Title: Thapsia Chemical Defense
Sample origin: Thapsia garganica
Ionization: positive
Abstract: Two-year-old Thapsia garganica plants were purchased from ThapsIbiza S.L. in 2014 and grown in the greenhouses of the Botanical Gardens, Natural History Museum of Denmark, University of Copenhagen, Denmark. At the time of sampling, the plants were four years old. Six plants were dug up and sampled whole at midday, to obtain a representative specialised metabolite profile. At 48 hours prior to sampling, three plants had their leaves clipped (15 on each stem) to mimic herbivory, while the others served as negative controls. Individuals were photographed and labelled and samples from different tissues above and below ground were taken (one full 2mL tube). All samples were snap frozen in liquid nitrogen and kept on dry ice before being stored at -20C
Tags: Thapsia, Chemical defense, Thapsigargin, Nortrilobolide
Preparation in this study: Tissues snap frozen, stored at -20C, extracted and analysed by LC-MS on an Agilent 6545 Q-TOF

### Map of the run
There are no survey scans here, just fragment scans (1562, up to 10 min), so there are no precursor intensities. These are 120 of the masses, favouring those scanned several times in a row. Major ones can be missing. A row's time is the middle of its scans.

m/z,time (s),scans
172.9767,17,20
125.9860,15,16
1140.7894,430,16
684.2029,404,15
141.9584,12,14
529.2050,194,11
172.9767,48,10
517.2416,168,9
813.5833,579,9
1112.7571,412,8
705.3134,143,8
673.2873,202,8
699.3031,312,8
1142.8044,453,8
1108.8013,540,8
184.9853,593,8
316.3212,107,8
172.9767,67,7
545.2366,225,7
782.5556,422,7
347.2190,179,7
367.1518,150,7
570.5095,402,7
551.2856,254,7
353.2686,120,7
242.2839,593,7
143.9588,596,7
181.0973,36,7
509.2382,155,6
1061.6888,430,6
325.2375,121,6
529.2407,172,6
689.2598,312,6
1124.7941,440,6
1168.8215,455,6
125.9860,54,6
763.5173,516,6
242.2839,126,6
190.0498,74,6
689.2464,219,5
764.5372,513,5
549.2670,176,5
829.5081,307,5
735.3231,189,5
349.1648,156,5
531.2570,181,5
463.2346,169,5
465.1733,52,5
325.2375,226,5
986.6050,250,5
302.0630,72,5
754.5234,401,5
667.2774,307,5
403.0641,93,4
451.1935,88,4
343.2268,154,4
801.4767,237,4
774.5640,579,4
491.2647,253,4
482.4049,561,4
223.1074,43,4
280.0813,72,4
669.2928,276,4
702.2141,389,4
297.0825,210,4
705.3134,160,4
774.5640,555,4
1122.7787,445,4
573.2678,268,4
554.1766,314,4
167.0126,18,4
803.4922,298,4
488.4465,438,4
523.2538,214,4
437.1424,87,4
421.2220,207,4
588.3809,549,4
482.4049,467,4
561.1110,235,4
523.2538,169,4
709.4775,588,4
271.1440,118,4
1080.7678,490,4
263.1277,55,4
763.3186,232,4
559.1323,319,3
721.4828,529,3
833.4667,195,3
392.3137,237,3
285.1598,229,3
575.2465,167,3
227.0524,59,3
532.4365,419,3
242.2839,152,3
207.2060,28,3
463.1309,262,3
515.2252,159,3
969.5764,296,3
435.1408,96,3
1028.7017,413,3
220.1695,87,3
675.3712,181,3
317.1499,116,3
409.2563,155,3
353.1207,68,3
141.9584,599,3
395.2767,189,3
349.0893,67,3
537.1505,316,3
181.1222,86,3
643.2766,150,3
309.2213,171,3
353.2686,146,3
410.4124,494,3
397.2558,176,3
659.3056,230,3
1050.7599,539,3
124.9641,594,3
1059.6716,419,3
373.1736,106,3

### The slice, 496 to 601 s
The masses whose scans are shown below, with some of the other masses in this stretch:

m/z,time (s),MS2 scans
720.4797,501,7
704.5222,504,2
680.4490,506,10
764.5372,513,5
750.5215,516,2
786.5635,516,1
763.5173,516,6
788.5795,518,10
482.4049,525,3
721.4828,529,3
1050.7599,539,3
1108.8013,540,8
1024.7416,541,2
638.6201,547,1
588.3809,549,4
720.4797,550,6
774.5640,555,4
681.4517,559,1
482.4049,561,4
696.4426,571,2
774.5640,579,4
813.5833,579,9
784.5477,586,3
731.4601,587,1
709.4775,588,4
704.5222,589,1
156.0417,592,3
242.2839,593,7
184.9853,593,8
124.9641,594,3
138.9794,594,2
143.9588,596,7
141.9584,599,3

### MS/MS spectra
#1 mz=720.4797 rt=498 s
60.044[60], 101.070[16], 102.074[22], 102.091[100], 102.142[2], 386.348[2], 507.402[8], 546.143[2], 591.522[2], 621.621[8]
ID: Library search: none. Formula: undetermined. Fragments with one fitting formula: 101.070 C4H9N2O+, 60.044 C2H6NO+.

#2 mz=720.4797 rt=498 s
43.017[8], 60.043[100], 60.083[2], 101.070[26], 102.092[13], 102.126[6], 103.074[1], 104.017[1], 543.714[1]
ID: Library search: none. Formula: undetermined. Fragments with one fitting formula: 102.126 C6H16N+, 102.092 C5H12NO+, 101.070 C4H9N2O+, 60.043 C2H6NO+, 43.017 C2H3O+.

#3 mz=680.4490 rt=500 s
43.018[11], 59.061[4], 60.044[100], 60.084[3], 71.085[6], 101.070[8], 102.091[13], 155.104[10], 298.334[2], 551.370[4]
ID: A weak lead: PS 28:0, C34H66NO10P, [M+H]+. A better scan would help confirm this.
Peak assignments:
43.018: C2H3O+
60.044: C2H6NO+
71.085: C5H11+
102.091: C5H12NO+

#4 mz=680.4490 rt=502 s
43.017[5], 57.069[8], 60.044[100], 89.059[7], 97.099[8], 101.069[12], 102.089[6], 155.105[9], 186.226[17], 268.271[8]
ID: A weak lead: PS 28:0, C34H66NO10P, [M+H]+.
Peak assignments:
43.017: C2H3O+
57.069: C4H9+
60.044: C2H6NO+
155.105: C9H15O2+

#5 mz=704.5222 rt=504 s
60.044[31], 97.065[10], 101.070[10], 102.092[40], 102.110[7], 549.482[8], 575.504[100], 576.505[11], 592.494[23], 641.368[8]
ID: C38H75NO8P+; most likely C38H74NO8P as [M+H]+. No structure assigned. Likely class: Glycerophospholipids.
Peak assignments:
60.044: C2H6NO+
97.065: C6H9O+
102.092: C5H12NO+
575.504: C37H67O4+
592.494: C36H66NO5+

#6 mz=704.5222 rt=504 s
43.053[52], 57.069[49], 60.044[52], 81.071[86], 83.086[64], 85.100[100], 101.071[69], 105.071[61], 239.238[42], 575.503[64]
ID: Best ion formula, uncertain: C38H75NO8P+. Likely class: Glycerophospholipids.
Peak assignments:
43.053: C3H7+
57.069: C4H9+
83.086: C6H11+
85.100: C6H13+
239.238: C16H31O+
575.503: C37H67O4+

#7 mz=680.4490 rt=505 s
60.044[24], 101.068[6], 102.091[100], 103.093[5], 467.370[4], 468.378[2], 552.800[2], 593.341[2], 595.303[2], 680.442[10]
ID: A weak lead: PS 28:0, C34H66NO10P, [M+H]+. A better scan would help confirm this.
Peak assignments:
60.044: C2H6NO+
102.091: C5H12NO+
467.370: C28H51O5+
680.442: C34H67NO10P+ (precursor)

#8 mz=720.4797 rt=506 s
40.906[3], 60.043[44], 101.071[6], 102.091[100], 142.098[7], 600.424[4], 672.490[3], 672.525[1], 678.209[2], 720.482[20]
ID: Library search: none. Formula: undetermined. Fragments with one fitting formula: 101.071 C4H9N2O+, 60.043 C2H6NO+.

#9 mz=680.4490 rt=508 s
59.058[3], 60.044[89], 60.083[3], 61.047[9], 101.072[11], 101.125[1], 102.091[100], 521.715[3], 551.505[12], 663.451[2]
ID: A weak lead: PS 28:0, C34H66NO10P, [M+H]+. A better scan would help confirm this.
Peak assignments:
60.044: C2H6NO+
102.091: C5H12NO+

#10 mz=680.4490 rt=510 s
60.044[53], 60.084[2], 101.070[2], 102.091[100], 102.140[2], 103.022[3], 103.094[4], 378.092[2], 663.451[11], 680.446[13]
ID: A weak lead: PS 28:0, C34H66NO10P, [M+H]+. A better scan would help confirm this.
Peak assignments:
60.044: C2H6NO+
102.091: C5H12NO+
680.446: C34H67NO10P+ (precursor)

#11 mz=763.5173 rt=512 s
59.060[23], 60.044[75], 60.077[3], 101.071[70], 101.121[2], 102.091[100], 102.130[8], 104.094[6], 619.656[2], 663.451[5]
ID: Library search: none. Formula: undetermined. Fragments with one fitting formula: 101.071 C4H9N2O+, 60.044 C2H6NO+, 59.060 C2H7N2+.

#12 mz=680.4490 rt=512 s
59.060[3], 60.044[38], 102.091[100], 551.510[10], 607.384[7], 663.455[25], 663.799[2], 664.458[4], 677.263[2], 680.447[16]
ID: A weak lead: PS 28:0, C34H66NO10P, [M+H]+. A better scan would help confirm this.
Peak assignments:
60.044: C2H6NO+
102.091: C5H12NO+
680.447: C34H67NO10P+ (precursor)

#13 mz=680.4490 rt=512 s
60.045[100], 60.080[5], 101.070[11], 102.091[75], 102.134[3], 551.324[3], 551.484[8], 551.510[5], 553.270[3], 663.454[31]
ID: A weak lead: PS 28:0, C34H66NO10P, [M+H]+. A better scan would help confirm this.
Peak assignments:
60.045: C2H6NO+
60.080: C3H10N+
102.091: C5H12NO+

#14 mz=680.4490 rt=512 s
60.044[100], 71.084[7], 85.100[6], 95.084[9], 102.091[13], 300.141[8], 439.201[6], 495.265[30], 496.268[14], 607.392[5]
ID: A weak lead: PS 28:0, C34H66NO10P, [M+H]+. A better scan would help confirm this.
Peak assignments:
60.044: C2H6NO+
71.084: C5H11+
85.100: C6H13+
102.091: C5H12NO+
607.392: C31H60O9P+ (loss of C3H7NO)

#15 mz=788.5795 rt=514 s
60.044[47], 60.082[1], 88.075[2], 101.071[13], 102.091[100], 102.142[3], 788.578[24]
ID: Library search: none. Formula: undetermined. Fragments with one fitting formula: 101.071 C4H9N2O+, 60.044 C2H6NO+.

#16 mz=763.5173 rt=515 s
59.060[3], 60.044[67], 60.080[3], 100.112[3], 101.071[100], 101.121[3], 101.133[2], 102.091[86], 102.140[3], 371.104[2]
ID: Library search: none. Formula: undetermined. Fragments with one fitting formula: 101.071 C4H9N2O+, 60.044 C2H6NO+.

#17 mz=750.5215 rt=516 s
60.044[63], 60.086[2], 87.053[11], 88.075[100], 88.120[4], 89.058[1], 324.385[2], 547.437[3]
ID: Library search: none. Formula: undetermined. Fragments with one fitting formula: 88.075 C4H10NO+, 60.044 C2H6NO+.

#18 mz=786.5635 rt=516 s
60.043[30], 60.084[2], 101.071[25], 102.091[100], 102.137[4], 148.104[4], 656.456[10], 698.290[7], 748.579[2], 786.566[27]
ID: Best ion formula, uncertain: C43H81NO9P+. A better scan would help confirm this.

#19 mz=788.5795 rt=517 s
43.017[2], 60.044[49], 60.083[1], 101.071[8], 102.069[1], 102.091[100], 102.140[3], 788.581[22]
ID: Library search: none. Formula: undetermined. Fragments with one fitting formula: 101.071 C4H9N2O+, 60.044 C2H6NO+.

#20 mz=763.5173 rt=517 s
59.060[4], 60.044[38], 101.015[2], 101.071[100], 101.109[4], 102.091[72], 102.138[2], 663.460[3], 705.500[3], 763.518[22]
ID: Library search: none. Formula: undetermined. Fragments with one fitting formula: 101.071 C4H9N2O+, 60.044 C2H6NO+.

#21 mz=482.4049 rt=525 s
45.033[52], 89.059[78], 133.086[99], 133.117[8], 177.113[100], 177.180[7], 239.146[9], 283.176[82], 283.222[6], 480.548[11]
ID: C25H56NO7+; most likely C25H52O7 as [M+NH4]+. No structure assigned. Likely class: Organooxygen compounds.
Peak assignments:
45.033: C2H5O+
283.176: C12H27O7+
Structure candidates for C25H52O7 [M+NH4]+, most likely first:
CCCCCCCCCCCCCOCCOCCOCCOCCOCCOCCO 0.12
CCCCCCCCCCCC(C)OCCOCCOCCOCCOCCOCCO (in silico) 0.07
none of these 0.81

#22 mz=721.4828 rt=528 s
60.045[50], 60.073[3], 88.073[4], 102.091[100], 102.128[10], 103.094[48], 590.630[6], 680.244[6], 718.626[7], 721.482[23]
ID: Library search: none. Formula: undetermined. Fragments with one fitting formula: 102.128 C6H16N+, 60.045 C2H6NO+.

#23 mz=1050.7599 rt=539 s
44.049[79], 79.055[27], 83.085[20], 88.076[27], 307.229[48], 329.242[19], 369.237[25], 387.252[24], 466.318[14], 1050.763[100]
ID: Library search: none. Formula: undetermined. Fragments with one fitting formula: 88.076 C4H10NO+, 83.085 C6H11+, 79.055 C6H7+, 44.049 C2H6N+.

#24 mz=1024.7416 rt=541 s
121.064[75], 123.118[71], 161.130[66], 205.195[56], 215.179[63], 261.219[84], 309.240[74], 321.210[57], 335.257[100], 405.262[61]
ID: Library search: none. Formula: undetermined.

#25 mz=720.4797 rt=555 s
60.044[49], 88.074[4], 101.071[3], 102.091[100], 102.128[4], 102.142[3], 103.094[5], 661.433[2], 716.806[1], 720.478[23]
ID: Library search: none. Tentative formulas, best first: C39H66N3O9+ 0.09. Fragments with one fitting formula: 60.044 C2H6NO+.

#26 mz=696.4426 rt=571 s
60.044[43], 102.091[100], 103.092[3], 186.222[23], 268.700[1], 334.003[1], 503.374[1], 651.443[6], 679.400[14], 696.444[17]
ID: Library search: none. Tentative formulas, best first: C34H67NO11P+ 0.30. Fragments with one fitting formula: 60.044 C2H6NO+.

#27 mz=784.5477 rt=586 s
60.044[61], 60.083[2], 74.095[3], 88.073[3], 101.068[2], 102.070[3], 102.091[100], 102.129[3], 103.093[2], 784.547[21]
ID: Best ion formula, uncertain: C43H79NO9P+.
Peak assignments:
60.044: C2H6NO+
102.091: C5H12NO+
784.547: C43H79NO9P+ (precursor)

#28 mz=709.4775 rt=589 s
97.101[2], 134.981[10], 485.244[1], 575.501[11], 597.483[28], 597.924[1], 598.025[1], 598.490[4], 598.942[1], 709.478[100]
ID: [M+Na]+ of C38H71O8P: CCCCCC=CCC=CCCCCCCCC(=O)OC(COC(=O)CCCCCCCCCCCCCCC)COP(=O)(O)OC, or an isomer much like it. Likely class: Glycerophospholipids.
Peak assignments:
97.101: C7H13+
134.981: CH5NaO4P+
709.478: C38H71NaO8P+ (precursor)
Structure candidates for C38H71O8P [M+Na]+, most likely first:
CCCCCC=CCC=CCCCCCCCC(=O)OC(COC(=O)CCCCCCCCCCCCCCC)COP(=O)(O)OC 0.19
CCCC=CCC=CCCCCCCCC(=O)OC(COC(=O)CCCCCCCCCCCCCCCCC)COP(=O)(O)OC 0.12
CCCCCCC=CCC=CCCCCCCCC(=O)OC(COC(=O)CCCCCCCCCCCCCC)COP(=O)(O)OC 0.07
CCCCCC=CCC=CCCCCCCCCCC(=O)OC(COC(=O)CCCCCCCCCCCCC)COP(=O)(O)OC 0.06
CCCCCCC=CCC=CCCCCCCCCCC(=O)OC(COC(=O)CCCCCCCCCCCC)COP(=O)(O)OC 0.05
none of these 0.51

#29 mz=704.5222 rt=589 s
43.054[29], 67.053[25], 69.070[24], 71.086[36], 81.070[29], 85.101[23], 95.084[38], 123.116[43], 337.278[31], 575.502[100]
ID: Elutes with scan 28, and the two masses fit one molecule, C38H71O8P, as [M+Na]+ there and [M+NH4]+ here. That would make the ion C38H75NO8P+.
Peak assignments:
43.054: C3H7+
67.053: C5H7+
69.070: C5H9+
71.086: C5H11+
81.070: C6H9+
85.101: C6H13+
123.116: C9H15+
575.502: C37H67O4+
Structure candidates for C38H74NO8P [M+H]+, most likely first:
CCCCCCCCCCCCCCCC(=O)OCC(COP(=O)(O)OCCN)OC(=O)CCCCCCCC1CC1CCCCCC 0.05
none of these 0.95

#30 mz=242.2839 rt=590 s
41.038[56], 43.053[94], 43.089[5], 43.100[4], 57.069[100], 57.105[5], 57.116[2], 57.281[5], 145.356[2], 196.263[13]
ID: Composition C16H36N+; not identified further. Likely class: Organonitrogen compounds.
Peak assignments:
41.038: C3H5+
43.053: C3H7+
57.069: C4H9+

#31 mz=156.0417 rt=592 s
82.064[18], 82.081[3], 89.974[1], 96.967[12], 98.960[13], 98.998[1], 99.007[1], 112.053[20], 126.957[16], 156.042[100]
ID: Composition C3H11NO4P+; not identified further. A better scan would help confirm this.

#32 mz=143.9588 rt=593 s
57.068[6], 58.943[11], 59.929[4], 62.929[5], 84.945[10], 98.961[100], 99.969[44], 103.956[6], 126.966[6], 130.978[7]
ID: Likely inorganic or metal-containing ion.

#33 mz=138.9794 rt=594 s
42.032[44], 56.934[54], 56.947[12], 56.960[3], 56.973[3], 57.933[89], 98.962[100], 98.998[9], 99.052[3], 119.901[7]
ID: Likely inorganic or metal-containing ion.

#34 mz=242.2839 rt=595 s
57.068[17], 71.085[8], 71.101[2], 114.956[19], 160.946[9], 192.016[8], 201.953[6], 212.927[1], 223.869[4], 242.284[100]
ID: Composition C16H36N+; not identified further.

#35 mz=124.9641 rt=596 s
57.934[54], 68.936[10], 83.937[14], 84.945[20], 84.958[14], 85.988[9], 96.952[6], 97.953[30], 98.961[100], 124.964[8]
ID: Likely inorganic or metal-containing ion.

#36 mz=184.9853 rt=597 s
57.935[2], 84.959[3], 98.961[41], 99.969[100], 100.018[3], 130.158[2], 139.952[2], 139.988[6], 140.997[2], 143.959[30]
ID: Likely inorganic or metal-containing ion.

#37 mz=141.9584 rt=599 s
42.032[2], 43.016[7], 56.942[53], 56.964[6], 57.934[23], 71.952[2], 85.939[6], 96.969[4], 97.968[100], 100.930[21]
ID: Likely inorganic or metal-containing ion.

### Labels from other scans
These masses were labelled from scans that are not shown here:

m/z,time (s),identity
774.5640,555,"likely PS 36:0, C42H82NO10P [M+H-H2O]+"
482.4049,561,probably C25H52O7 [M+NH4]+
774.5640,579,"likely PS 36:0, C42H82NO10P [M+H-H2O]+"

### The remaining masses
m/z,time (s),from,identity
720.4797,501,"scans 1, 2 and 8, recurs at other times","unlabelled (perhaps background, or a peak's tail)"
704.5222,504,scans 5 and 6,probably C38H74NO8P [M+H]+
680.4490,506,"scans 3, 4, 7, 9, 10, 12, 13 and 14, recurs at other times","tentatively PS 28:0, C34H66NO10P [M+H]+ (perhaps background, or a peak's tail)"
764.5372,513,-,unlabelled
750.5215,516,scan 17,unlabelled
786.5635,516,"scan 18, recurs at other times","tentatively C43H81NO9P+ (perhaps background, or a peak's tail)"
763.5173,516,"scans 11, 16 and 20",unlabelled
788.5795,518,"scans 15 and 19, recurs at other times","unlabelled (perhaps background, or a peak's tail)"
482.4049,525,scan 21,probably C25H52O7 [M+NH4]+
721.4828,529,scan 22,unlabelled
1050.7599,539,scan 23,unlabelled
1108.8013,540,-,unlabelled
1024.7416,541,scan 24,unlabelled
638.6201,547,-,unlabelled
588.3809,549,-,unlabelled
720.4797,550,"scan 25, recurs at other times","unlabelled (perhaps background, or a peak's tail)"
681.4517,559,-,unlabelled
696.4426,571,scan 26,unlabelled
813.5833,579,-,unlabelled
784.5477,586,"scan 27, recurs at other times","tentatively C43H79NO9P+ (perhaps background, or a peak's tail)"
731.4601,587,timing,probably [M+2Na-H]+ of the molecule that gives 709.4775 (C38H71O8P)
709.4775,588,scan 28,"CCCCCC=CCC=CCCCCCCCC(=O)OC(COC(=O)CCCCCCCCCCCCCCC)COP(=O)(O)OC or an isomer, C38H71O8P [M+Na]+"
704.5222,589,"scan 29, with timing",probably [M+NH4]+ of the molecule that gives 709.4775 (C38H71O8P)
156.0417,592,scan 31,probably C3H11NO4P+
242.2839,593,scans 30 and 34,C16H36N+
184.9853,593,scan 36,probably an inorganic or metal-containing ion
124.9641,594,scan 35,probably an inorganic or metal-containing ion
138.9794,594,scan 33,probably an inorganic or metal-containing ion
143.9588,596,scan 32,probably an inorganic or metal-containing ion
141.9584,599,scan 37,probably an inorganic or metal-containing ion

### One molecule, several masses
- At 588 s, 3 masses probably come from one molecule, CCCCCC=CCC=CCCCCCCCC(=O)OC(COC(=O)CCCCCCCCCCCCCCC)COP(=O)(O)OC or an isomer (C38H71O8P): 709.4775 [M+Na]+, 704.5222 [M+NH4]+ and 731.4601 [M+2Na-H]+.